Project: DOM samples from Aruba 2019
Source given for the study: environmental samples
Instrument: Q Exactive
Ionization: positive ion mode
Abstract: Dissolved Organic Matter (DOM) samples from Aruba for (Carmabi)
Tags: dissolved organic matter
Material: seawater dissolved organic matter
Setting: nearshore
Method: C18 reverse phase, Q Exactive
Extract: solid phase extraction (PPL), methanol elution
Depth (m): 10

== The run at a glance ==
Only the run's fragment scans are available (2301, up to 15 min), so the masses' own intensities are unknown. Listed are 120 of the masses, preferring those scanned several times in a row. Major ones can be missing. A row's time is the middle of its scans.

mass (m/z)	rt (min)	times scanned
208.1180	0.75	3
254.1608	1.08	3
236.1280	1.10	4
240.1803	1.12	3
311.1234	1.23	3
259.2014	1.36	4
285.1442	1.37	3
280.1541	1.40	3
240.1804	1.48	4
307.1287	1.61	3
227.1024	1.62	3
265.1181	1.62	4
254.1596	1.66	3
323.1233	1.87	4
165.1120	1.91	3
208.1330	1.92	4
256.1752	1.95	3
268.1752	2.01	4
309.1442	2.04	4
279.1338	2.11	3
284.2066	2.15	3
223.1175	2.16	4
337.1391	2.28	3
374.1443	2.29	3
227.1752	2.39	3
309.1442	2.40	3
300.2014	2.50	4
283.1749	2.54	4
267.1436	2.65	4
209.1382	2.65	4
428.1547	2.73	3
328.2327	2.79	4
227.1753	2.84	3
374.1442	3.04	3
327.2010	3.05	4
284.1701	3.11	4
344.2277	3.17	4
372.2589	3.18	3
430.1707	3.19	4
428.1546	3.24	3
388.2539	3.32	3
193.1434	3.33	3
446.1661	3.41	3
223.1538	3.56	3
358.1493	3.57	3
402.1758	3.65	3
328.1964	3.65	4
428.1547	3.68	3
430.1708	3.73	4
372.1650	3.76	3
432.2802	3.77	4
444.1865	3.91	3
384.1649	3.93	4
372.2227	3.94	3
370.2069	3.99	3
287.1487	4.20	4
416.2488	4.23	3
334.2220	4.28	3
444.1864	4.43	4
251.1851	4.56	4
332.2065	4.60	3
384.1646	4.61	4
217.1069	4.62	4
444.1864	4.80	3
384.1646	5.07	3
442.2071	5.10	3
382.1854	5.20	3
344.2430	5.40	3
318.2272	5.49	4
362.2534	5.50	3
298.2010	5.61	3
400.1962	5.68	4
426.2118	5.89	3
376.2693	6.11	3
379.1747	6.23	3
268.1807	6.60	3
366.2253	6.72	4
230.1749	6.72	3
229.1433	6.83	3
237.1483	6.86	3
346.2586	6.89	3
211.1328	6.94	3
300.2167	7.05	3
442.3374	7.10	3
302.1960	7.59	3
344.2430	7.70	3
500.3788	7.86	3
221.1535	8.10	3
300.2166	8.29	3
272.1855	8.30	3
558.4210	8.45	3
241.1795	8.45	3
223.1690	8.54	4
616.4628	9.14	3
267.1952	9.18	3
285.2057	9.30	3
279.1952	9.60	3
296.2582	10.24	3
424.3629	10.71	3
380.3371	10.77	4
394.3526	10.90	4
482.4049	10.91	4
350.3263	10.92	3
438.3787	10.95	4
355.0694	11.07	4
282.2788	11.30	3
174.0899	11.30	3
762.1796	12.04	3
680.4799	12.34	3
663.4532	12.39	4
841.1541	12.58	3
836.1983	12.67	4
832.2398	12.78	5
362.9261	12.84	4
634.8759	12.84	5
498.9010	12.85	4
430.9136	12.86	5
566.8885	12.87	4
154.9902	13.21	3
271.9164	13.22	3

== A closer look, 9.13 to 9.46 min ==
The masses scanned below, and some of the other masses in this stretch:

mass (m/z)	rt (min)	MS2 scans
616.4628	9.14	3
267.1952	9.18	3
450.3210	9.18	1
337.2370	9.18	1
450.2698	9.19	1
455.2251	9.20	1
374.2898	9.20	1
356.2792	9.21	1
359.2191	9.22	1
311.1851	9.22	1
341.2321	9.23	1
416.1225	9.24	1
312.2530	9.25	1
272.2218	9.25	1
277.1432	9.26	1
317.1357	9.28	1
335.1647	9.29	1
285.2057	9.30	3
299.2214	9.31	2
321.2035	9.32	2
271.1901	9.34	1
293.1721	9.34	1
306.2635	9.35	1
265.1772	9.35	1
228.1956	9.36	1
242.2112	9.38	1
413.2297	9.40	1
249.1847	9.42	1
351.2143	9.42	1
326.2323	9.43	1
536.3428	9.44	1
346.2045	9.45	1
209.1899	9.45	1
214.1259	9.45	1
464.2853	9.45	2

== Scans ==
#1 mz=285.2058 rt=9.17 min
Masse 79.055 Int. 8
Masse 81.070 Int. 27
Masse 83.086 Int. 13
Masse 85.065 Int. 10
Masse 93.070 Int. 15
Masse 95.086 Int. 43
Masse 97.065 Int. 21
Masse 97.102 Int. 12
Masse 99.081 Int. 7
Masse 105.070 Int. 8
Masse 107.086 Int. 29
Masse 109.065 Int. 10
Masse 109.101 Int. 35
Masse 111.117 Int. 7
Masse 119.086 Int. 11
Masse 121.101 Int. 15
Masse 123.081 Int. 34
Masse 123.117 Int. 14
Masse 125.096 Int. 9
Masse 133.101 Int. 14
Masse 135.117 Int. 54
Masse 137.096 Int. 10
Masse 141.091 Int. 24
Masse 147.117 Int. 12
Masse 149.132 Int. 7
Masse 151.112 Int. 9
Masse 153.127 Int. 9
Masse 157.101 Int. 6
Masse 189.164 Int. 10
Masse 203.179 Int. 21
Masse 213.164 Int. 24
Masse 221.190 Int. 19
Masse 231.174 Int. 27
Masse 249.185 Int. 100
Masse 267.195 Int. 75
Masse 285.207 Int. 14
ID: Fragments: 267.195 C16H27O3+, 249.185 C16H25O2+, 135.117 C10H15+. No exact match. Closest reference: FA 18:2;O3 ([M+H-H2O]+ 311.2217), shifted by -26.0157 (-C2H2). That gives C16H29O4+. The scaffold is a hypothesis.

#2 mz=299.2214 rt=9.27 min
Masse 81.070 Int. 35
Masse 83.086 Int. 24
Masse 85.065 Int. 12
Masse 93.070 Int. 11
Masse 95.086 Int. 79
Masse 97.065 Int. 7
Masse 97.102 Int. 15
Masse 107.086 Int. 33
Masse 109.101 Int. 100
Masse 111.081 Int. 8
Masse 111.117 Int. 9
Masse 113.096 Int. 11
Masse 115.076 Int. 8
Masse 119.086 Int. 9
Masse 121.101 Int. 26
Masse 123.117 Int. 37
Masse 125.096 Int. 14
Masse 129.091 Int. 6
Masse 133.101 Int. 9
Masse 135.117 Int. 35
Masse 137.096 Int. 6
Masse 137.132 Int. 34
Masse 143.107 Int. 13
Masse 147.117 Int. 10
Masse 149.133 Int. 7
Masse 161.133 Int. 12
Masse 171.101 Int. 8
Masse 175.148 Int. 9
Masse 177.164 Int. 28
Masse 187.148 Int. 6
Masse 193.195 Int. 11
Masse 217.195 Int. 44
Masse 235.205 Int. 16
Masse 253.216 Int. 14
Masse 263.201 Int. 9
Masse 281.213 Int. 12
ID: Peaks explained: 217.195 C16H25+, 109.101 C8H13+, 95.086 C7H11+. Ion C17H31O4+, likely [M+H]+ of C17H30O4; structure open. Estimated probability 0.85.

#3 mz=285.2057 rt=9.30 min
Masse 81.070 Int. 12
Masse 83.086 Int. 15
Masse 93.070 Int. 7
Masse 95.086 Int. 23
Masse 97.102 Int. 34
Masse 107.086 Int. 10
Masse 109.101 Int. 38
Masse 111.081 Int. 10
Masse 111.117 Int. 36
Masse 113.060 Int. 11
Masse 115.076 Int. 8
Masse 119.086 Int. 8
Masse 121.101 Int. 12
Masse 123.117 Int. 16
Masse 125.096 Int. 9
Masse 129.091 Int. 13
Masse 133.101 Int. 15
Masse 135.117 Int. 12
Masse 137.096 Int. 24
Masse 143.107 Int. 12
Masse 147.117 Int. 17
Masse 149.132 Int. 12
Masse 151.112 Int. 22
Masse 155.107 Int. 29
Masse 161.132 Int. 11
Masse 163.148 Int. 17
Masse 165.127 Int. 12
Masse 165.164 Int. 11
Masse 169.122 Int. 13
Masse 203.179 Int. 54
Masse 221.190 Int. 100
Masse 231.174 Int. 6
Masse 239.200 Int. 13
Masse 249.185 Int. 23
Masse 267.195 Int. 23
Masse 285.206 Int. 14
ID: Fragment formulas: 221.190 C15H25O+, 203.179 C15H23+. Composition C16H29O4+; not identified further. Estimated probability 0.99.

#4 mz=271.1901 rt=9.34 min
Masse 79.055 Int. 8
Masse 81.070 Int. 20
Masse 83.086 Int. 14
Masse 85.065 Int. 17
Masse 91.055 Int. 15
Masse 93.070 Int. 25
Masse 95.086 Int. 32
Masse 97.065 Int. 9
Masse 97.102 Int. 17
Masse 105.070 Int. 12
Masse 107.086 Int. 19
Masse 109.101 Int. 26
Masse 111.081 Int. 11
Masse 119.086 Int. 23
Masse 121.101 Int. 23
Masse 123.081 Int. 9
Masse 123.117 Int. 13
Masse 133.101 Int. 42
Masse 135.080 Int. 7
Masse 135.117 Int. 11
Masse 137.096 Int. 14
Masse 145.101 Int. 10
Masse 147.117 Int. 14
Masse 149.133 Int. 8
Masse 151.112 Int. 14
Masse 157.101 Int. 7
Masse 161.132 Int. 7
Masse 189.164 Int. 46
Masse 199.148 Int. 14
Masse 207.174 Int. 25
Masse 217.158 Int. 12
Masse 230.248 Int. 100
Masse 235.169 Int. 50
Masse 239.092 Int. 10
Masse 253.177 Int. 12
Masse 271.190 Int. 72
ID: Neutral losses: 2 H2O to 235.169, 3 H2O to 217.158, CH2O2 + H2O to 207.174. Fragments: 235.169 C15H23O2+, 189.164 C14H21+, 133.101 C10H13+, 95.086 C7H11+. Composition C15H27O4+; not identified further. Estimated probability 1.00.

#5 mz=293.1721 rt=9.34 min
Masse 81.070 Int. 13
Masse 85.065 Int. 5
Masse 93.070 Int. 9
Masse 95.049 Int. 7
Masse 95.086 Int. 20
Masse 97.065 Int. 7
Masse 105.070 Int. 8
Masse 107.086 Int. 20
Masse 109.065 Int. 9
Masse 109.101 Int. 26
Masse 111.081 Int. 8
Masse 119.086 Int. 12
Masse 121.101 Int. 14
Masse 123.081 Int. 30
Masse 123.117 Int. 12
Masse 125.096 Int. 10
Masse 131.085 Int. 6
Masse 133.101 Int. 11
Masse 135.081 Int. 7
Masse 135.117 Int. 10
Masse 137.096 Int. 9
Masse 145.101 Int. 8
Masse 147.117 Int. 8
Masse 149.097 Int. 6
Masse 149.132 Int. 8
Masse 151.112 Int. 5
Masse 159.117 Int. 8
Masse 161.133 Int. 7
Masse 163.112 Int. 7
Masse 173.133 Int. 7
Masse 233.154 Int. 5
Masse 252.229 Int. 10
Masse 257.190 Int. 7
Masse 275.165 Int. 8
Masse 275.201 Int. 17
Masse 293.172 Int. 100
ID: Fragments: 123.081 C8H11O+, 121.101 C9H13+, 109.101 C8H13+, 107.086 C8H11+, 95.086 C7H11+, 81.070 C6H9+. Ion C15H26NaO4+, likely [M+Na]+ of C15H26O4; structure open. Estimated probability 0.82.

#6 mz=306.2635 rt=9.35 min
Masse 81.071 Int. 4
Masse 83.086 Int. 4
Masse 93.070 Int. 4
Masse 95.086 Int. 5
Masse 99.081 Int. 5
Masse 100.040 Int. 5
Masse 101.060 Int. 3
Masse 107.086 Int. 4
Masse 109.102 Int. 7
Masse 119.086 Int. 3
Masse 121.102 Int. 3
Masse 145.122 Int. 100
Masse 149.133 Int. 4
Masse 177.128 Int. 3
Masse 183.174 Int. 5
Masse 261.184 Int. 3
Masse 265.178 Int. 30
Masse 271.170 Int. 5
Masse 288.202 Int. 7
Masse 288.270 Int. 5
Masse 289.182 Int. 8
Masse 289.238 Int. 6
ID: Best ion formula, uncertain: C16H36NO4+. Estimated probability 0.89.

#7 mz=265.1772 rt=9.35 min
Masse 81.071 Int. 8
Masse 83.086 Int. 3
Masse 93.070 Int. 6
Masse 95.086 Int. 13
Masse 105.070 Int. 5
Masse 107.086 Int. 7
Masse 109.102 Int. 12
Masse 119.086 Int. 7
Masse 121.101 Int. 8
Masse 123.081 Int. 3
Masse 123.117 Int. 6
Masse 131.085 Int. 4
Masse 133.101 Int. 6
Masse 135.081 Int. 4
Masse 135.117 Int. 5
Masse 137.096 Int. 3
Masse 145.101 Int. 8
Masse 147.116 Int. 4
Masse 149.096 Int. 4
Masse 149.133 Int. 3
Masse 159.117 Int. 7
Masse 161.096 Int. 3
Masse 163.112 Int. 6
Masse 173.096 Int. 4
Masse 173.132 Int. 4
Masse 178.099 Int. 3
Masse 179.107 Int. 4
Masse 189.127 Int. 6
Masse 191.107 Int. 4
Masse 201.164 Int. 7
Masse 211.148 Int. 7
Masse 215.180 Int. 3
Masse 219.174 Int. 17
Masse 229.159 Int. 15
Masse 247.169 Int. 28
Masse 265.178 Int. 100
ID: Small ions: 123.117 C9H15+, 109.102 C8H13+, 95.086 C7H11+.

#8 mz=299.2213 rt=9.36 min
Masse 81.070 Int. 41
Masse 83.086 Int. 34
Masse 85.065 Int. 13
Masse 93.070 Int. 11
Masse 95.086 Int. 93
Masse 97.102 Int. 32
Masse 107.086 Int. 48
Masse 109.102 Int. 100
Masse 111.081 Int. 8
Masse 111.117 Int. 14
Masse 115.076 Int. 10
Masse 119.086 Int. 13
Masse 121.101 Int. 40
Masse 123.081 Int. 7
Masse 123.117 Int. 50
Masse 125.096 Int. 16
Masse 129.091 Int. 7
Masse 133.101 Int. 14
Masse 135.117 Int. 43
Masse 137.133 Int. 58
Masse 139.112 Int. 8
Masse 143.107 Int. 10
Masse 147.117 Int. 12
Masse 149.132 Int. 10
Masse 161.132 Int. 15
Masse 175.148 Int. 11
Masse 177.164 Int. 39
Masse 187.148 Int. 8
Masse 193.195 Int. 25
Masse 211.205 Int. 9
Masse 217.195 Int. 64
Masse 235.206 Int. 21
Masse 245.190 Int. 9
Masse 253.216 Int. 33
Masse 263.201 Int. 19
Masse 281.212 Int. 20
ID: Assigned product ions: 217.195 C16H25+, 109.102 C8H13+, 95.086 C7H11+. Ion C17H31O4+, likely [M+H]+ of C17H30O4; structure open. Estimated probability 0.85.

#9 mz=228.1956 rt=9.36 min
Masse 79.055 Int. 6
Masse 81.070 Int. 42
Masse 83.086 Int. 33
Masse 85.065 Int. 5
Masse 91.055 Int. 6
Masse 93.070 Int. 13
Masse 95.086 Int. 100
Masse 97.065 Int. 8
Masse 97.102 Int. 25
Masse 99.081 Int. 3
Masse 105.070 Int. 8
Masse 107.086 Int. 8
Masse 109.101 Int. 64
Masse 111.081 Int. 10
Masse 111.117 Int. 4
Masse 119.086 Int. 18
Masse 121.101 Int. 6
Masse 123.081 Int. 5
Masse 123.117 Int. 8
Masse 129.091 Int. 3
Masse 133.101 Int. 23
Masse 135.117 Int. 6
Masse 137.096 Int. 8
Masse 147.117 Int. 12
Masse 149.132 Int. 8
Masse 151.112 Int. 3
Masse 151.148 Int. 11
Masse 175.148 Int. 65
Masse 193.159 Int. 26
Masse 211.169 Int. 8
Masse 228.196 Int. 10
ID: Peaks explained: 193.159 C13H21O+, 175.148 C13H19+, 109.101 C8H13+, 95.086 C7H11+, 83.086 C6H11+, 81.070 C6H9+. Composition C13H26NO2+; not identified further. Estimated probability 1.00. Likely class: Fatty Acyls.

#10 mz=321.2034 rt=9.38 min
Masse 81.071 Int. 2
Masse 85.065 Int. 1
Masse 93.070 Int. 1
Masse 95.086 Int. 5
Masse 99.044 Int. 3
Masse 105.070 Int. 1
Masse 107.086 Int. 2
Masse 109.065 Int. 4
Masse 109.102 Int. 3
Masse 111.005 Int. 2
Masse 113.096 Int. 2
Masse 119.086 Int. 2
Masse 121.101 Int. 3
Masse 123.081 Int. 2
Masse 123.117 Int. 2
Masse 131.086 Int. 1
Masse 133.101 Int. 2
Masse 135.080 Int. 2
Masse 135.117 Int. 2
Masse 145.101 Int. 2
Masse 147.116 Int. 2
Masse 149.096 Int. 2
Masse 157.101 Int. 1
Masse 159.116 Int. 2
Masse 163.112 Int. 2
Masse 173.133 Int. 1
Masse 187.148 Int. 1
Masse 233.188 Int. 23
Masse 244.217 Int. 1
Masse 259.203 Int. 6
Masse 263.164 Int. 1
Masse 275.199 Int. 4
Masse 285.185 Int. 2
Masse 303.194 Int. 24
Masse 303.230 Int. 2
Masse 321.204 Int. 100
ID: Elutes with scan 2, and together they fit one molecule, C17H30O4, as [M+H]+ there and [M+Na]+ here. That would make the ion C17H30NaO4+.

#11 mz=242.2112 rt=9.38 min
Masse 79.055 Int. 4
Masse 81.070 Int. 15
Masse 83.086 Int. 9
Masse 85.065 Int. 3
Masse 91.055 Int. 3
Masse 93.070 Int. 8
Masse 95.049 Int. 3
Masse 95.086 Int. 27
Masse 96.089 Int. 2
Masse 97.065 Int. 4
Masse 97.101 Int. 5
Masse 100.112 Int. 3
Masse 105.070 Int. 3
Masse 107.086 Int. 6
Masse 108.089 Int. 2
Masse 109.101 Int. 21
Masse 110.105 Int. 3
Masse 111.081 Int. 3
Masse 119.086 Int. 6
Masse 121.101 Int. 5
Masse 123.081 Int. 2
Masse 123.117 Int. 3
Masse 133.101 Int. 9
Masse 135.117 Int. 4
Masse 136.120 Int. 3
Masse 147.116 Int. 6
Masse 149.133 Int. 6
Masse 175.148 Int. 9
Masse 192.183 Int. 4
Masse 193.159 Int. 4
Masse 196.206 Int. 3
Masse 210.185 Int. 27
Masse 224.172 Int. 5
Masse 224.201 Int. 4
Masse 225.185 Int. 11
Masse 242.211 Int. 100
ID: Assigned ions: 210.185 C13H24NO+, 95.086 C7H11+. Composition C14H28NO2+; not identified further. Estimated probability 1.00.

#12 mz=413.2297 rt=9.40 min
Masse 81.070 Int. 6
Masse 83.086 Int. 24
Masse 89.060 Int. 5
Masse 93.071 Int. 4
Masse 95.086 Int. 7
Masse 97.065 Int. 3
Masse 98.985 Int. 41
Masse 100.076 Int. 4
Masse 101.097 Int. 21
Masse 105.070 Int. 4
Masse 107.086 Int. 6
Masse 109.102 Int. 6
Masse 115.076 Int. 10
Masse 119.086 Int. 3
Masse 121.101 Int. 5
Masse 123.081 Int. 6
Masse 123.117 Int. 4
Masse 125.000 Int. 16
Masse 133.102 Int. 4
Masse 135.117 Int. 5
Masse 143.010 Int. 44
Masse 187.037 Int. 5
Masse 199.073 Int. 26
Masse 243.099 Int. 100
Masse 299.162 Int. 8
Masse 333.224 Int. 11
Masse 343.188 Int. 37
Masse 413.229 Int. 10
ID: Assigned ions: 343.188 C14H32O7P+, 243.099 C8H20O6P+, 143.010 C2H8O5P+, 98.985 H4O4P+. Ion C18H38O8P+, likely [M+H]+ of C18H37O8P; structure open. Estimated probability 0.92. Likely class: Organic phosphoric acids and derivatives.

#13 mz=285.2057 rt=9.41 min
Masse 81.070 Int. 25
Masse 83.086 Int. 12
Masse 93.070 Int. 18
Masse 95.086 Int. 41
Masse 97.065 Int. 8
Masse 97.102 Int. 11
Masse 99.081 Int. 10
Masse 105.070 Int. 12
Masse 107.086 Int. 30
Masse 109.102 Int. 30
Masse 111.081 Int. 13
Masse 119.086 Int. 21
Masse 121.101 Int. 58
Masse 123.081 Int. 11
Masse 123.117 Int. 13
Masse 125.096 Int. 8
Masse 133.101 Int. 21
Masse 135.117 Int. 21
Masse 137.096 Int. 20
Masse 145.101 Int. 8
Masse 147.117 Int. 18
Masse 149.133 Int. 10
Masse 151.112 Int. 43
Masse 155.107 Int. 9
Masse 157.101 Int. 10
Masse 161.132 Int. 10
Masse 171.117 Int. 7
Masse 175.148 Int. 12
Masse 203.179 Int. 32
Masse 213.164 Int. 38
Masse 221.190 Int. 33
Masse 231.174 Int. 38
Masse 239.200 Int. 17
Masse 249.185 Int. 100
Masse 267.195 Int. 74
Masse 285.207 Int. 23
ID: Fragments: 249.185 C16H25O2+, 151.112 C10H15O+, 121.101 C9H13+. Composition C16H29O4+; not identified further. Estimated probability 1.00.

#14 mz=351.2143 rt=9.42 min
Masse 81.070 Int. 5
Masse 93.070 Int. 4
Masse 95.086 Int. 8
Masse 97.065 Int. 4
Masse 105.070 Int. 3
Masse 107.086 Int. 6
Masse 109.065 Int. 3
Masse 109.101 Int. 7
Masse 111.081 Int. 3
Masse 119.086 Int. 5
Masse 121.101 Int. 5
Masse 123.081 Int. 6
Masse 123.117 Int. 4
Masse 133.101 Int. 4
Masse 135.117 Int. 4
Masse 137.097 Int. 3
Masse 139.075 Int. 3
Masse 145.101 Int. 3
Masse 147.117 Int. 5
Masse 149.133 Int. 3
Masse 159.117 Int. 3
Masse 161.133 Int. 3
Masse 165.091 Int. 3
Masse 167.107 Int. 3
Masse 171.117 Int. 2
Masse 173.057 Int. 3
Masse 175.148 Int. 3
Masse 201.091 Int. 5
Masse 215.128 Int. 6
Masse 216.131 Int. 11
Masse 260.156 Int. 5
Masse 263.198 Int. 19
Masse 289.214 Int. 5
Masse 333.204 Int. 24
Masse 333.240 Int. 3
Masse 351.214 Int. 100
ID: Neutral losses: H2O to 333.204. Best ion formula, uncertain: C18H32NaO5+. This spectrum alone may not be enough to confirm it. Estimated probability 0.51.

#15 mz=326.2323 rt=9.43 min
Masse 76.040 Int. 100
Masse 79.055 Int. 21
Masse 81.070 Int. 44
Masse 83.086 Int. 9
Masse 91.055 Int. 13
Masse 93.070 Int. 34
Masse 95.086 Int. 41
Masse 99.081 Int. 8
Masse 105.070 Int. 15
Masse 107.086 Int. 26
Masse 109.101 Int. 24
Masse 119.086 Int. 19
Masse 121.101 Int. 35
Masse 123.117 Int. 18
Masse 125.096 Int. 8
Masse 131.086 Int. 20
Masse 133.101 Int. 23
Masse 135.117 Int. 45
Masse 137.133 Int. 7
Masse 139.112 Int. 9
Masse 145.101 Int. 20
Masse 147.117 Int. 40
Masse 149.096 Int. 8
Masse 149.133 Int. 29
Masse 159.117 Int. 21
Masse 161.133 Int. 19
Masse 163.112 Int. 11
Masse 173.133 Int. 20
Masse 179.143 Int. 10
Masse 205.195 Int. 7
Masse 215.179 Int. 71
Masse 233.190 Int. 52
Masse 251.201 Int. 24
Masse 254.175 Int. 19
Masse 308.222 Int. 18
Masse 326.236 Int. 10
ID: Neutral losses: H2O to 308.222, C2H5NO2 to 251.201. Fragment formulas: 233.190 C16H25O+, 215.179 C16H23+, 76.040 C2H6NO2+. A weak lead: FA 16:2;O amide of glycine, C18H31NO4, [M+H]+. Estimated probability 0.70.

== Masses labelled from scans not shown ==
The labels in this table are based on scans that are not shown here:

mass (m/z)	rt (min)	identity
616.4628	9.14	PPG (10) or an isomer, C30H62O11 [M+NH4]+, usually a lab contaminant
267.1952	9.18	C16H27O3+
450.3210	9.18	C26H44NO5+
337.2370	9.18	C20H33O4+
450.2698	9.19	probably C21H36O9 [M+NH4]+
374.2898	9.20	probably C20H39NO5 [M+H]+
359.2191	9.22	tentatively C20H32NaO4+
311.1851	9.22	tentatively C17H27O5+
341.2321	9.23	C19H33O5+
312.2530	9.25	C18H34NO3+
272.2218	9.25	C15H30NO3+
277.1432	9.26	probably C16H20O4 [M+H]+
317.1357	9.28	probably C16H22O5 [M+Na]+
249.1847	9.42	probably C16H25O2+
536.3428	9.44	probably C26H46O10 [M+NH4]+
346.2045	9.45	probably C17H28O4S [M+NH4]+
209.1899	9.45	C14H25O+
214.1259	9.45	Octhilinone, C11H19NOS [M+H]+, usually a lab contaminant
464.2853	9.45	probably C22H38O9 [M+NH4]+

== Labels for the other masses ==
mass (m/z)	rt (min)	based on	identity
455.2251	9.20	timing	probably [M+Na]+ of the molecule that gives 450.2698 (C21H36O9)
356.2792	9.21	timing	probably [M+H-H2O]+ of the molecule that gives 374.2898 (C20H39NO5)
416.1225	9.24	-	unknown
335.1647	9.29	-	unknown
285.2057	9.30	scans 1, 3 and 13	C16H29O4+
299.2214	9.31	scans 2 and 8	probably C17H30O4 [M+H]+
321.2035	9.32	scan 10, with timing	probably [M+Na]+ of the molecule that gives 299.2214 (C17H30O4)
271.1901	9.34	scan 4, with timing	probably [M+H]+ of the molecule that gives 293.1721 (C15H26O4)
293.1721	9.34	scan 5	probably C15H26O4 [M+Na]+
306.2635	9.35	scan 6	tentatively C16H36NO4+
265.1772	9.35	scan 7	unknown
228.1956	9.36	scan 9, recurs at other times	C13H26NO2+ (perhaps background, or a peak's tail)
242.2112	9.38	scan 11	C14H28NO2+
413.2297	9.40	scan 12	probably C18H37O8P [M+H]+
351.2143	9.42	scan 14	tentatively C18H32NaO5+
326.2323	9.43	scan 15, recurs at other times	tentatively FA 16:2;O amide of glycine, C18H31NO4 [M+H]+ (perhaps background, or a peak's tail)

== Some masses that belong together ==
- At 9.19 min, 2 masses probably come from one molecule, C21H36O9: 450.2698 [M+NH4]+ and 455.2251 [M+Na]+.
- At 9.20 min, 2 masses probably come from one molecule, C20H39NO5: 374.2898 [M+H]+ and 356.2792 [M+H-H2O]+.
- At 9.31 min, 2 masses probably come from one molecule, C17H30O4: 299.2214 [M+H]+ and 321.2035 [M+Na]+.
- At 9.34 min, 2 masses probably come from one molecule, C15H26O4: 293.1721 [M+Na]+ and 271.1901 [M+H]+.